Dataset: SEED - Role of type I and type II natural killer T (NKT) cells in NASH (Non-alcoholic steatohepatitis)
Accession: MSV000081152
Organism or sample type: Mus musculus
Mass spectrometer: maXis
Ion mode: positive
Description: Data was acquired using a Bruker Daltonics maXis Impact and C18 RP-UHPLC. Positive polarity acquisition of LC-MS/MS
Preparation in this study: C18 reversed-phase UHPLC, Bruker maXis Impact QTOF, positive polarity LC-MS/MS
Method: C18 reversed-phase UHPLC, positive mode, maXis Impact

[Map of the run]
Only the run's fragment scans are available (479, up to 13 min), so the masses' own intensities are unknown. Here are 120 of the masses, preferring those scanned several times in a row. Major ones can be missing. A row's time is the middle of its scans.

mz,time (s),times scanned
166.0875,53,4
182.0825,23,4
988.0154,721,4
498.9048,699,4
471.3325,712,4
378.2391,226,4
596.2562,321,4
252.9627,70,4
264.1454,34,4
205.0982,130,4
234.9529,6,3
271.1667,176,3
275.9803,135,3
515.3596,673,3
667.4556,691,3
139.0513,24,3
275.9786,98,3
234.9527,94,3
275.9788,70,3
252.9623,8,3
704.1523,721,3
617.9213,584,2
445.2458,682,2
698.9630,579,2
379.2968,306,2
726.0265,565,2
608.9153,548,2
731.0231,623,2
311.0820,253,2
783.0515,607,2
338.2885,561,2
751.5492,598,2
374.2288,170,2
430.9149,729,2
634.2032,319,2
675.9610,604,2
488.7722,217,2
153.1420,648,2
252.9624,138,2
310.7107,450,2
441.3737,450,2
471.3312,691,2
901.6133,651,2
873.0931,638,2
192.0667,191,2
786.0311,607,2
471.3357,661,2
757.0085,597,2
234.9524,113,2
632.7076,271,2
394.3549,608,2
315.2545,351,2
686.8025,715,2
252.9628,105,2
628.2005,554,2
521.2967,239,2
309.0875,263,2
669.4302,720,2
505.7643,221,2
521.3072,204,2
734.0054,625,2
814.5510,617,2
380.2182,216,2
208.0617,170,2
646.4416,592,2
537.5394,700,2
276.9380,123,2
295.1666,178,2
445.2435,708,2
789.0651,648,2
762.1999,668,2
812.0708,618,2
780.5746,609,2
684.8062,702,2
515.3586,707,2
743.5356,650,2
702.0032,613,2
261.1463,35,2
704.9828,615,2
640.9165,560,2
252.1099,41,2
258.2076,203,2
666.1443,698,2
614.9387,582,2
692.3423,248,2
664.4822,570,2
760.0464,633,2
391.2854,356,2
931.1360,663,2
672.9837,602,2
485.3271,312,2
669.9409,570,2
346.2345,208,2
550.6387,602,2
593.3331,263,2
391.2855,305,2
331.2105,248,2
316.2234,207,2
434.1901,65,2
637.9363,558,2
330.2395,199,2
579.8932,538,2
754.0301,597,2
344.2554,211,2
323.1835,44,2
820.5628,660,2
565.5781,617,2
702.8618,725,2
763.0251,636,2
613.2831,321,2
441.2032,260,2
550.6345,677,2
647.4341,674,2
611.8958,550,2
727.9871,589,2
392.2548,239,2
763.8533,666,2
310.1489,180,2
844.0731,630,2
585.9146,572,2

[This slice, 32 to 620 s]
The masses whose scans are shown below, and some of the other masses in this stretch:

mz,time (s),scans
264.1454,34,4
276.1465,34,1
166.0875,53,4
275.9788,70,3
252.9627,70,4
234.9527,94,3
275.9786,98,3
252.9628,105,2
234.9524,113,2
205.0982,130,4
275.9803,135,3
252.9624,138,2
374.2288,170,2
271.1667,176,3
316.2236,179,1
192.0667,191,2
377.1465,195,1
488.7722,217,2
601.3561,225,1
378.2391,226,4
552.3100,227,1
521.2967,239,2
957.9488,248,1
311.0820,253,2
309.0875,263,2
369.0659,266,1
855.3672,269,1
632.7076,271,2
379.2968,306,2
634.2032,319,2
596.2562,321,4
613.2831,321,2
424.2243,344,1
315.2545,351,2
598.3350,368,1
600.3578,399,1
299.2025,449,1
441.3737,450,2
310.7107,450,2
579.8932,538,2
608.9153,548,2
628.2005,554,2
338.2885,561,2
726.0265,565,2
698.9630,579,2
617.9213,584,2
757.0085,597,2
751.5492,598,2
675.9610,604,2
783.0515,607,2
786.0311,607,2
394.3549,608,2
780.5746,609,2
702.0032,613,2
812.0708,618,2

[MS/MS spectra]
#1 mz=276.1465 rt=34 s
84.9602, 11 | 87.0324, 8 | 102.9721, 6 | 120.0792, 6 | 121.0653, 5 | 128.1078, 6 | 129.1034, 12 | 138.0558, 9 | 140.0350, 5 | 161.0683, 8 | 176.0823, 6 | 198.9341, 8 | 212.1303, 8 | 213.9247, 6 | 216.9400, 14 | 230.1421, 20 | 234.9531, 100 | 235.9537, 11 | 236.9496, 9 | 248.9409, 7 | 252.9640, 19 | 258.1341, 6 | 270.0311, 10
Reads as inorganic or metal-containing ion. (p = 0.80)

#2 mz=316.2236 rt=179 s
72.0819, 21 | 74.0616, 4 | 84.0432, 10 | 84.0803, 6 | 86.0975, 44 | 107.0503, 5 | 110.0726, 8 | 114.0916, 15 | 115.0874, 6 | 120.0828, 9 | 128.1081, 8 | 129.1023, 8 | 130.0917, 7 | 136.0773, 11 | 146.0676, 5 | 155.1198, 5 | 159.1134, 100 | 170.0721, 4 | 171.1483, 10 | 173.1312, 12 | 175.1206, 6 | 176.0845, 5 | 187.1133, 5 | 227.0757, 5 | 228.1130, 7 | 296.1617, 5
C15H30N3O4+; most likely C15H29N3O4 as [M+H]+. No structure assigned. A better scan would help confirm this. (p = 0.89).
Peak formulas, by exact mass: 187.1133 C13H15O+; 159.1134 C7H15N2O2+; 155.1198 C8H15N2O+; 136.0773 C8H10NO+; 129.1023 C6H13N2O+; 128.1081 C7H14NO+; 120.0828 C8H10N+; 115.0874 C5H11N2O+; 114.0916 C6H12NO+; 110.0726 C5H8N3+; 107.0503 C7H7O+; 86.0975 C5H12N+; 84.0803 C5H10N+; 74.0616 C3H8NO+; 72.0819 C4H10N+

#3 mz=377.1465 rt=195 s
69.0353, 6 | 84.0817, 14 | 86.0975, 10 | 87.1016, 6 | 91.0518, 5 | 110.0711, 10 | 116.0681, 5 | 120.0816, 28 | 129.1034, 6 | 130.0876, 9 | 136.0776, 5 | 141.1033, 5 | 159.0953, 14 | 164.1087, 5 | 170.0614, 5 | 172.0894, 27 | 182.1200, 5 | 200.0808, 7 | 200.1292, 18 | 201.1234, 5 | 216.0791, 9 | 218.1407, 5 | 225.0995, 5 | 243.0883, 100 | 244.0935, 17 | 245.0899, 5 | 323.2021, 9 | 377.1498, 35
[M+H]+ of C17H20N4O6, probably Riboflavin, Cc1cc2nc3c(=O)[nH]c(=O)nc-3n(CC(O)C(O)C(O)CO)c2cc1C. (p = 0.83).
Ranked candidates for C17H20N4O6 [M+H]+: Riboflavin, Cc1cc2nc3c(=O)[nH]c(=O)nc-3n(CC(O)C(O)C(O)CO)c2cc1C 0.83; something else 0.17
Peak formulas, by exact mass: 377.1498 precursor; 225.0995 C9H13N4O3+; 216.0791 C11H10N3O2+; 201.1234 C9H17N2O3+; 182.1200 C10H16NO2+; 170.0614 C11H8NO+; 164.1087 C10H14NO+; 141.1033 C7H13N2O+; 136.0776 C8H10NO+; 130.0876 C6H12NO2+; 129.1034 C6H13N2O+; 120.0816 C8H10N+; 110.0711 C5H8N3+; 91.0518 C2H7N2O2+; 86.0975 C5H12N+; 84.0817 C5H10N+; 69.0353 C4H5O+

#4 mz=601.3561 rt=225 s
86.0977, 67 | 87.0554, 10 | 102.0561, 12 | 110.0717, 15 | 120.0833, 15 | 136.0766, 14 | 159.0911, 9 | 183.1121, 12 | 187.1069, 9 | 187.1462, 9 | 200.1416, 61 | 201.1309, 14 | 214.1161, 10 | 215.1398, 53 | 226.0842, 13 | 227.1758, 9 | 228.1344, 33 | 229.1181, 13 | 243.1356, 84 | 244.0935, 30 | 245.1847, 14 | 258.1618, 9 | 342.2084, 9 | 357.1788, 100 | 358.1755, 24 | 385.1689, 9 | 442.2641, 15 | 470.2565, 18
Best ion formula, uncertain: C27H49N6O9+. (p = 0.59).
Ranked candidates for C27H48N6O9 [M+H]+: CCC(C)C(NC(=O)C(NC(=O)C(CC(C)C)NC(=O)C(CC(N)=O)NC(=O)C(N)CCC(=O)O)C(C)CC)C(=O)O 0.10; CCC(C)C(N)C(=O)NCC(=O)NCC(=O)NC(CCC(=O)O)C(=O)NC(CC(C)C)C(=O)NC(CC(C)C)C(=O)O (in silico) 0.04; CCC(C)C(NC(=O)C(NC(=O)C(CC(N)=O)NC(=O)C(NC(=O)C(N)CCC(=O)O)C(C)CC)C(C)CC)C(=O)O (in silico) 0.03; something else 0.83
Peak formulas, by exact mass: 385.1689 C11H25N6O9+; 358.1755 C14H24N5O6+; 357.1788 C15H25N4O6+; 258.1618 C15H20N3O+; 244.0935 C9H14N3O5+; 227.1758 C12H23N2O2+; 226.0842 C9H12N3O4+; 215.1398 C10H19N2O3+; 200.1416 C9H18N3O2+; 187.1462 C9H19N2O2+; 136.0766 C8H10NO+; 110.0717 C5H8N3+; 102.0561 C4H8NO2+; 87.0554 C3H7N2O+; 86.0977 C5H12N+

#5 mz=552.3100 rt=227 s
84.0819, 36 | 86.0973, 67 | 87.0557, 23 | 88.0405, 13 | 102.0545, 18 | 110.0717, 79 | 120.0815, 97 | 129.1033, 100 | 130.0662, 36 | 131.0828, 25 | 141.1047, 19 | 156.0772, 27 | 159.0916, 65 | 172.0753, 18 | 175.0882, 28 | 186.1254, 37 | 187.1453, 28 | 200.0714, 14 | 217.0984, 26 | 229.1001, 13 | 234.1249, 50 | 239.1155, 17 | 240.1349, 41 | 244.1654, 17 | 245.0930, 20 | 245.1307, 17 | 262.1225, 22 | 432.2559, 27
Fragments with one fitting formula: 130.0662 C9H8N+, 120.0815 C8H10N+, 102.0545 C4H8NO2+, 88.0405 C3H6NO2+, 87.0557 C3H7N2O+, 86.0973 C5H12N+, 84.0819 C5H10N+. Possible markers: 130.0662 (indole methylene), 120.0815 (phenylalanine immonium), 86.0973 (leucine or isoleucine immonium).

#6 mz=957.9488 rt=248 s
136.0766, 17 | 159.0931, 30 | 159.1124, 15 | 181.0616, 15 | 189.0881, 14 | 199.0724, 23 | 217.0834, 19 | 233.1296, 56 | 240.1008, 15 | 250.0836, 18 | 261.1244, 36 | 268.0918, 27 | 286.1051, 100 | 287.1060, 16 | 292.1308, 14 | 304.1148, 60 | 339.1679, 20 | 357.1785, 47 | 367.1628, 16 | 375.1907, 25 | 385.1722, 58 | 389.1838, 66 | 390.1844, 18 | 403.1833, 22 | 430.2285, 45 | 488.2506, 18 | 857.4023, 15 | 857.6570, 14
No confident match or formula.

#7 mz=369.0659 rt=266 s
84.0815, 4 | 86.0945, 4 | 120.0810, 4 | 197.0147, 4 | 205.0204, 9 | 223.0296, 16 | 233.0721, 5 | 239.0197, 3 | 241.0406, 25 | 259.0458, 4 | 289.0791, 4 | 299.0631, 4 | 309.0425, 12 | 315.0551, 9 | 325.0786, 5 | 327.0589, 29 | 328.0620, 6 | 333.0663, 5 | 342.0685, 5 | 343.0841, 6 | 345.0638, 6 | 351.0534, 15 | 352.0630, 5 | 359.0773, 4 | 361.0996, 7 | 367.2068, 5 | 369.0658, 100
Precursor loses CO2 to 325.0786. Fragments with one fitting formula: 84.0815 C5H10N+. Ranked ion formulas (unconfirmed): C15H15FN2O6P+, score 0.29.

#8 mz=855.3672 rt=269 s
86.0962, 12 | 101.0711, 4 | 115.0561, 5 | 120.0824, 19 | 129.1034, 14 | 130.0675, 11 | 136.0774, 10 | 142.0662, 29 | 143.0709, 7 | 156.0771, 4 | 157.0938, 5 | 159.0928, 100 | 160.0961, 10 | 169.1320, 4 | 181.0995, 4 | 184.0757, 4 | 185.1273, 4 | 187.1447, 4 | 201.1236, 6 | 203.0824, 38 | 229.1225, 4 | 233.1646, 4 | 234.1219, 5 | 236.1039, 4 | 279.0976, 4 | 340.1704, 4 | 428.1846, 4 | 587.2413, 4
Fragments with one fitting formula: 142.0662 C10H8N+, 120.0824 C8H10N+, 86.0962 C5H12N+. Possible markers: 120.0824 (phenylalanine immonium).

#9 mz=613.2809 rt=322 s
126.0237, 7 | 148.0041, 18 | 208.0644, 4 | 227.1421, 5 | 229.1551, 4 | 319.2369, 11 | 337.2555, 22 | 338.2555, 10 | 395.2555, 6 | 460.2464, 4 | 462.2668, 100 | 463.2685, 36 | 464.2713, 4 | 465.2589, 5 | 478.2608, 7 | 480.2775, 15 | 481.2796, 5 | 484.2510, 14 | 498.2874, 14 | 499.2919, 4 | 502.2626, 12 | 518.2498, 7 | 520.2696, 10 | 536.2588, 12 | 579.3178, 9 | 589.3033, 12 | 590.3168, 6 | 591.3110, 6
Best ion formula, uncertain: C26H49N2O10S2+. (p = 0.71).
Ranked candidates for C26H45NO10S2 [M+NH4]+: 3-Sulfocholyltaurine, CC(CCC(=O)NCCS(=O)(=O)O)C1CCC2C3C(O)CC4CC(OS(=O)(=O)O)CCC4(C)C3CC(O)C12C 0.24; CC(CCC(=O)NCCS(=O)(=O)O)C1CCC2C3C(OS(=O)(=O)O)CC4CC(O)CCC4(C)C3CC(O)C12C 0.06; something else 0.70
Peak formulas, by exact mass: 227.1421 C11H19N2O3+; 208.0644 C7H14NO4S+; 126.0237 C2H8NO3S+

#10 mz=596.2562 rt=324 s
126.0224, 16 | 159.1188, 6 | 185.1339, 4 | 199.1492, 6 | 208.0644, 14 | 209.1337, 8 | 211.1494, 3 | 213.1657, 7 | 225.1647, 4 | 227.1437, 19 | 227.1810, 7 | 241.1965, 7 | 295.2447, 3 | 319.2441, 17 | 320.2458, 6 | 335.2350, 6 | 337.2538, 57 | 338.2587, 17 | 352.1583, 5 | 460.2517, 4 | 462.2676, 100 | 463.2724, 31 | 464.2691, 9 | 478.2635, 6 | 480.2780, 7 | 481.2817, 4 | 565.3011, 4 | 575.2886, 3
[M+H]+ of C26H45NO10S2; a weak lead is 3-Sulfocholyltaurine, CC(CCC(=O)NCCS(=O)(=O)O)C1CCC2C3C(O)CC4CC(OS(=O)(=O)O)CCC4(C)C3CC(O)C12C or something close to it. (p = 0.52).
Ranked candidates for C26H45NO10S2 [M+H]+: 3-Sulfocholyltaurine, CC(CCC(=O)NCCS(=O)(=O)O)C1CCC2C3C(O)CC4CC(OS(=O)(=O)O)CCC4(C)C3CC(O)C12C 0.40; CC(CCC(=O)NCCS(=O)(=O)O)C1CCC2C3C(OS(=O)(=O)O)CC4CC(O)CCC4(C)C3CC(O)C12C 0.13; CC(CCC(=O)NCCS(=O)(=O)O)C1CCC2C3C(OS(=O)(=O)O)C(O)C4CC(O)CCC4(C)C3CCC12C 0.06; something else 0.41
Peak formulas, by exact mass: 352.1583 C18H26NO4S+; 337.2538 C24H33O+; 319.2441 C24H31+; 241.1965 C18H25+; 227.1810 C17H23+; 227.1437 C16H19O+; 213.1657 C16H21+; 209.1337 C16H17+; 208.0644 C7H14NO4S+; 199.1492 C15H19+; 159.1188 C12H15+; 126.0224 C2H8NO3S+

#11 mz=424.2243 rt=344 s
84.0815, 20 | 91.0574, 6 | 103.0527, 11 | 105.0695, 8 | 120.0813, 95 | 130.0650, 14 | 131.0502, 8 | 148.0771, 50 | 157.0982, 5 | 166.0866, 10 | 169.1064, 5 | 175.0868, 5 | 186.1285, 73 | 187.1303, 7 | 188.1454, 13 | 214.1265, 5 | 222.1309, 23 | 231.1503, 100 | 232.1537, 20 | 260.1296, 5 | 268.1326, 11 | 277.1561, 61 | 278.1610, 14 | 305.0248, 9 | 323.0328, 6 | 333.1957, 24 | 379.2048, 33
C24H30N3O4+; most likely C24H29N3O4 as [M+H]+. No structure assigned. (p = 0.77).
Peak formulas, by exact mass: 379.2048 C23H27N2O3+ loss of CH3NO; 277.1561 C15H21N2O3+; 260.1296 C15H18NO3+; 231.1503 C14H19N2O+; 222.1309 C16H16N+; 188.1454 C13H18N+; 186.1285 C13H16N+; 175.0868 C10H11N2O+; 166.0866 C9H12NO2+; 157.0982 C7H13N2O2+; 148.0771 C9H10NO+; 131.0502 C9H7O+; 130.0650 C9H8N+; 120.0813 C8H10N+; 105.0695 C8H9+; 84.0815 C5H10N+

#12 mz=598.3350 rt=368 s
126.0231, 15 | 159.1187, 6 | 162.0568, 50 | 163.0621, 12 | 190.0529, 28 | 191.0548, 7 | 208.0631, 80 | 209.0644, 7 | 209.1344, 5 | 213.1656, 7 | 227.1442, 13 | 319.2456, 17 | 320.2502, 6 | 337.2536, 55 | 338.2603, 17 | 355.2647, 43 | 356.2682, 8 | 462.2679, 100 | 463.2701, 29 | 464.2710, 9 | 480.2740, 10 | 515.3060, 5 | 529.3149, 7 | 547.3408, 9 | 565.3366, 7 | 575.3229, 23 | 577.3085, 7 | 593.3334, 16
Fragments with one fitting formula: 159.1187 C12H15+. Ranked ion formulas (unconfirmed): C27H53NO11P+, score 0.10.

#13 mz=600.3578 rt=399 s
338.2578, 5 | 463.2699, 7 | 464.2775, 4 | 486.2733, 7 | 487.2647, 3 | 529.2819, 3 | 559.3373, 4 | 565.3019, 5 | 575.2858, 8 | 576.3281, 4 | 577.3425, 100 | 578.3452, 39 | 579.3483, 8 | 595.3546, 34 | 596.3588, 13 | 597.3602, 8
Best ion formula, uncertain: C34H50NO8+. Another ion of the same compound would help confirm this. Much of the strong signal is not assigned to this ion.

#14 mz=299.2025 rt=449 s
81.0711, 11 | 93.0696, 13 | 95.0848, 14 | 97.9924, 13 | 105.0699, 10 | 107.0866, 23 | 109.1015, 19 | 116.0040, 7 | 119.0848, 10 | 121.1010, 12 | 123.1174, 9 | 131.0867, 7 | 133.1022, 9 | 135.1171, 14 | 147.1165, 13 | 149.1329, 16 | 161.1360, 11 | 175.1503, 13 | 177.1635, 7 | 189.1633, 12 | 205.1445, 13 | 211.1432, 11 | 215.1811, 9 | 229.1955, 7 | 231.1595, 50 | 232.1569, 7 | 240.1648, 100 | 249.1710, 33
Fragments with one fitting formula: 133.1022 C10H13+, 131.0867 C10H11+, 107.0866 C8H11+, 81.0711 C6H9+.

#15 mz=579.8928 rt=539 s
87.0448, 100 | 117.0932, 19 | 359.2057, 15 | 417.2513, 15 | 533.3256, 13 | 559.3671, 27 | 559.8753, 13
Fragments with one fitting formula: 117.0932 C6H13O2+, 87.0448 C4H7O2+.

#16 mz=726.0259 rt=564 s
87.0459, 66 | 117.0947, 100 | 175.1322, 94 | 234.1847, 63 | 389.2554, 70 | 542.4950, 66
Best ion formula, uncertain: C26H30Br2N7O4S2+. A better scan would help confirm this. Much of the strong signal is not assigned to this ion.

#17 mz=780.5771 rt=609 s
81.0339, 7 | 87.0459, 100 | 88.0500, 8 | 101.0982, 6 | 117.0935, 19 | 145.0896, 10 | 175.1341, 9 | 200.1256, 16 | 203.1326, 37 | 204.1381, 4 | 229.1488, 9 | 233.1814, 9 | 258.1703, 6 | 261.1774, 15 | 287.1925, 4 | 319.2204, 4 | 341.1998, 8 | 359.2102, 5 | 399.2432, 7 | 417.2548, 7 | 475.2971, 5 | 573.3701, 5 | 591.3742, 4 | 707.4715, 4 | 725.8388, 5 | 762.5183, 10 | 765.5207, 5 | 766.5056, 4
Fragments with one fitting formula: 101.0982 C6H13O+, 87.0459 C4H7O2+.

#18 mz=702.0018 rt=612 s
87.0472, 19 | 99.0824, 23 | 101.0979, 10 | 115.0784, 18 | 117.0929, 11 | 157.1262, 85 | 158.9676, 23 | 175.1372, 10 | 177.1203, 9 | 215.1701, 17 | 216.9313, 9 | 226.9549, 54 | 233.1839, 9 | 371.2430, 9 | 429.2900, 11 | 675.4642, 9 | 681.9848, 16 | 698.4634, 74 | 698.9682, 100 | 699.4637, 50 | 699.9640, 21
Fragments with one fitting formula: 117.0929 C6H13O2+, 101.0979 C6H13O+, 99.0824 C6H11O+.

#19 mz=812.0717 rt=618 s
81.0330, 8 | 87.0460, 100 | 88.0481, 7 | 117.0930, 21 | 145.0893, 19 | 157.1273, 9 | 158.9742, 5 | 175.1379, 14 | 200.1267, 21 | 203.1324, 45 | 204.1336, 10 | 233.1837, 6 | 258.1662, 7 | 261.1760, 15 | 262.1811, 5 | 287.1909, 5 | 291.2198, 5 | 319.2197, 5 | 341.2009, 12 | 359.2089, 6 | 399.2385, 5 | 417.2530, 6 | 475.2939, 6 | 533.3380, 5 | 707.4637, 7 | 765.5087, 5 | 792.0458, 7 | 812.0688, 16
Fragments with one fitting formula: 117.0930 C6H13O2+, 87.0460 C4H7O2+.

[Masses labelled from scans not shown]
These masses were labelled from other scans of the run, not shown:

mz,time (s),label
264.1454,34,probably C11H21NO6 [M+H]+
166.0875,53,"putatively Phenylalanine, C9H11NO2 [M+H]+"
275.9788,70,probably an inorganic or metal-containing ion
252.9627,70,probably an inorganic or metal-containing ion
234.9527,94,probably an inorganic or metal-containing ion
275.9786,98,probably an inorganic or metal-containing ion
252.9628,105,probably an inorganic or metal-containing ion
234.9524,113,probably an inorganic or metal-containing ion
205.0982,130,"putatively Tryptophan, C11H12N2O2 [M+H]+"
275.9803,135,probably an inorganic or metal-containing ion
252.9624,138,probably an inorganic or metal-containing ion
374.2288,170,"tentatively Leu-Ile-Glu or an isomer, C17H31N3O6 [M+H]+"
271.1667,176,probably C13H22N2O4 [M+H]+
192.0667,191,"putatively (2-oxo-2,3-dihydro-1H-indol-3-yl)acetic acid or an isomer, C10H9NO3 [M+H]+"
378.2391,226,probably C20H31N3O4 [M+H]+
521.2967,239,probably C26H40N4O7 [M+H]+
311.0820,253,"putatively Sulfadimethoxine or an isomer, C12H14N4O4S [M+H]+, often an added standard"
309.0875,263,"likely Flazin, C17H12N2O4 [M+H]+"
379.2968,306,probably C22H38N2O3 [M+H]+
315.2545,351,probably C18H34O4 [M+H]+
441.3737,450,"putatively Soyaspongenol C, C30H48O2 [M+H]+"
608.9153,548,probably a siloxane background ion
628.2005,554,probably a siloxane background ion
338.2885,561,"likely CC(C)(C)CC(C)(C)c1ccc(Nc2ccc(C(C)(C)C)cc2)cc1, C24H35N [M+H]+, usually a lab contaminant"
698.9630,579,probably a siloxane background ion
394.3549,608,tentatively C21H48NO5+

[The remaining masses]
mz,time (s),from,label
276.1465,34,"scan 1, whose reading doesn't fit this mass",no label
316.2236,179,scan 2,probably C15H29N3O4 [M+H]+
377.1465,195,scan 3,"likely Riboflavin, C17H20N4O6 [M+H]+"
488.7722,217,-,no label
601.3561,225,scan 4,tentatively C27H49N6O9+
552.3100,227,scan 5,no label
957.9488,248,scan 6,no label
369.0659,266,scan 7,no label
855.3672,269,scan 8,no label
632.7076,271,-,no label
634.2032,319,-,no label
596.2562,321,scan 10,"tentatively 3-Sulfocholyltaurine or an isomer, C26H45NO10S2 [M+H]+"
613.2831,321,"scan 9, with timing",probably [M+NH4]+ of the molecule that gives 596.2562 (tentatively 3-Sulfocholyltaurine or an isomer)
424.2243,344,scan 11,probably C24H29N3O4 [M+H]+
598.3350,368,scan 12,no label
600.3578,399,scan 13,tentatively C34H50NO8+ (the spectrum may be mixed)
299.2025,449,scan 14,no label
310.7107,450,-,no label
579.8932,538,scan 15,no label
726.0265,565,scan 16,tentatively C26H30Br2N7O4S2+ (the spectrum may be mixed)
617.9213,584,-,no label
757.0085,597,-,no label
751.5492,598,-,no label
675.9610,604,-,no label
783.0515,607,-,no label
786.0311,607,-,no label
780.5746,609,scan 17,no label
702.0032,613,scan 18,no label
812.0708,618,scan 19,no label

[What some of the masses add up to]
- At 321 s, 2 masses probably come from one molecule, tentatively 3-Sulfocholyltaurine or an isomer (C26H45NO10S2): 596.2562 [M+H]+ and 613.2831 [M+NH4]+.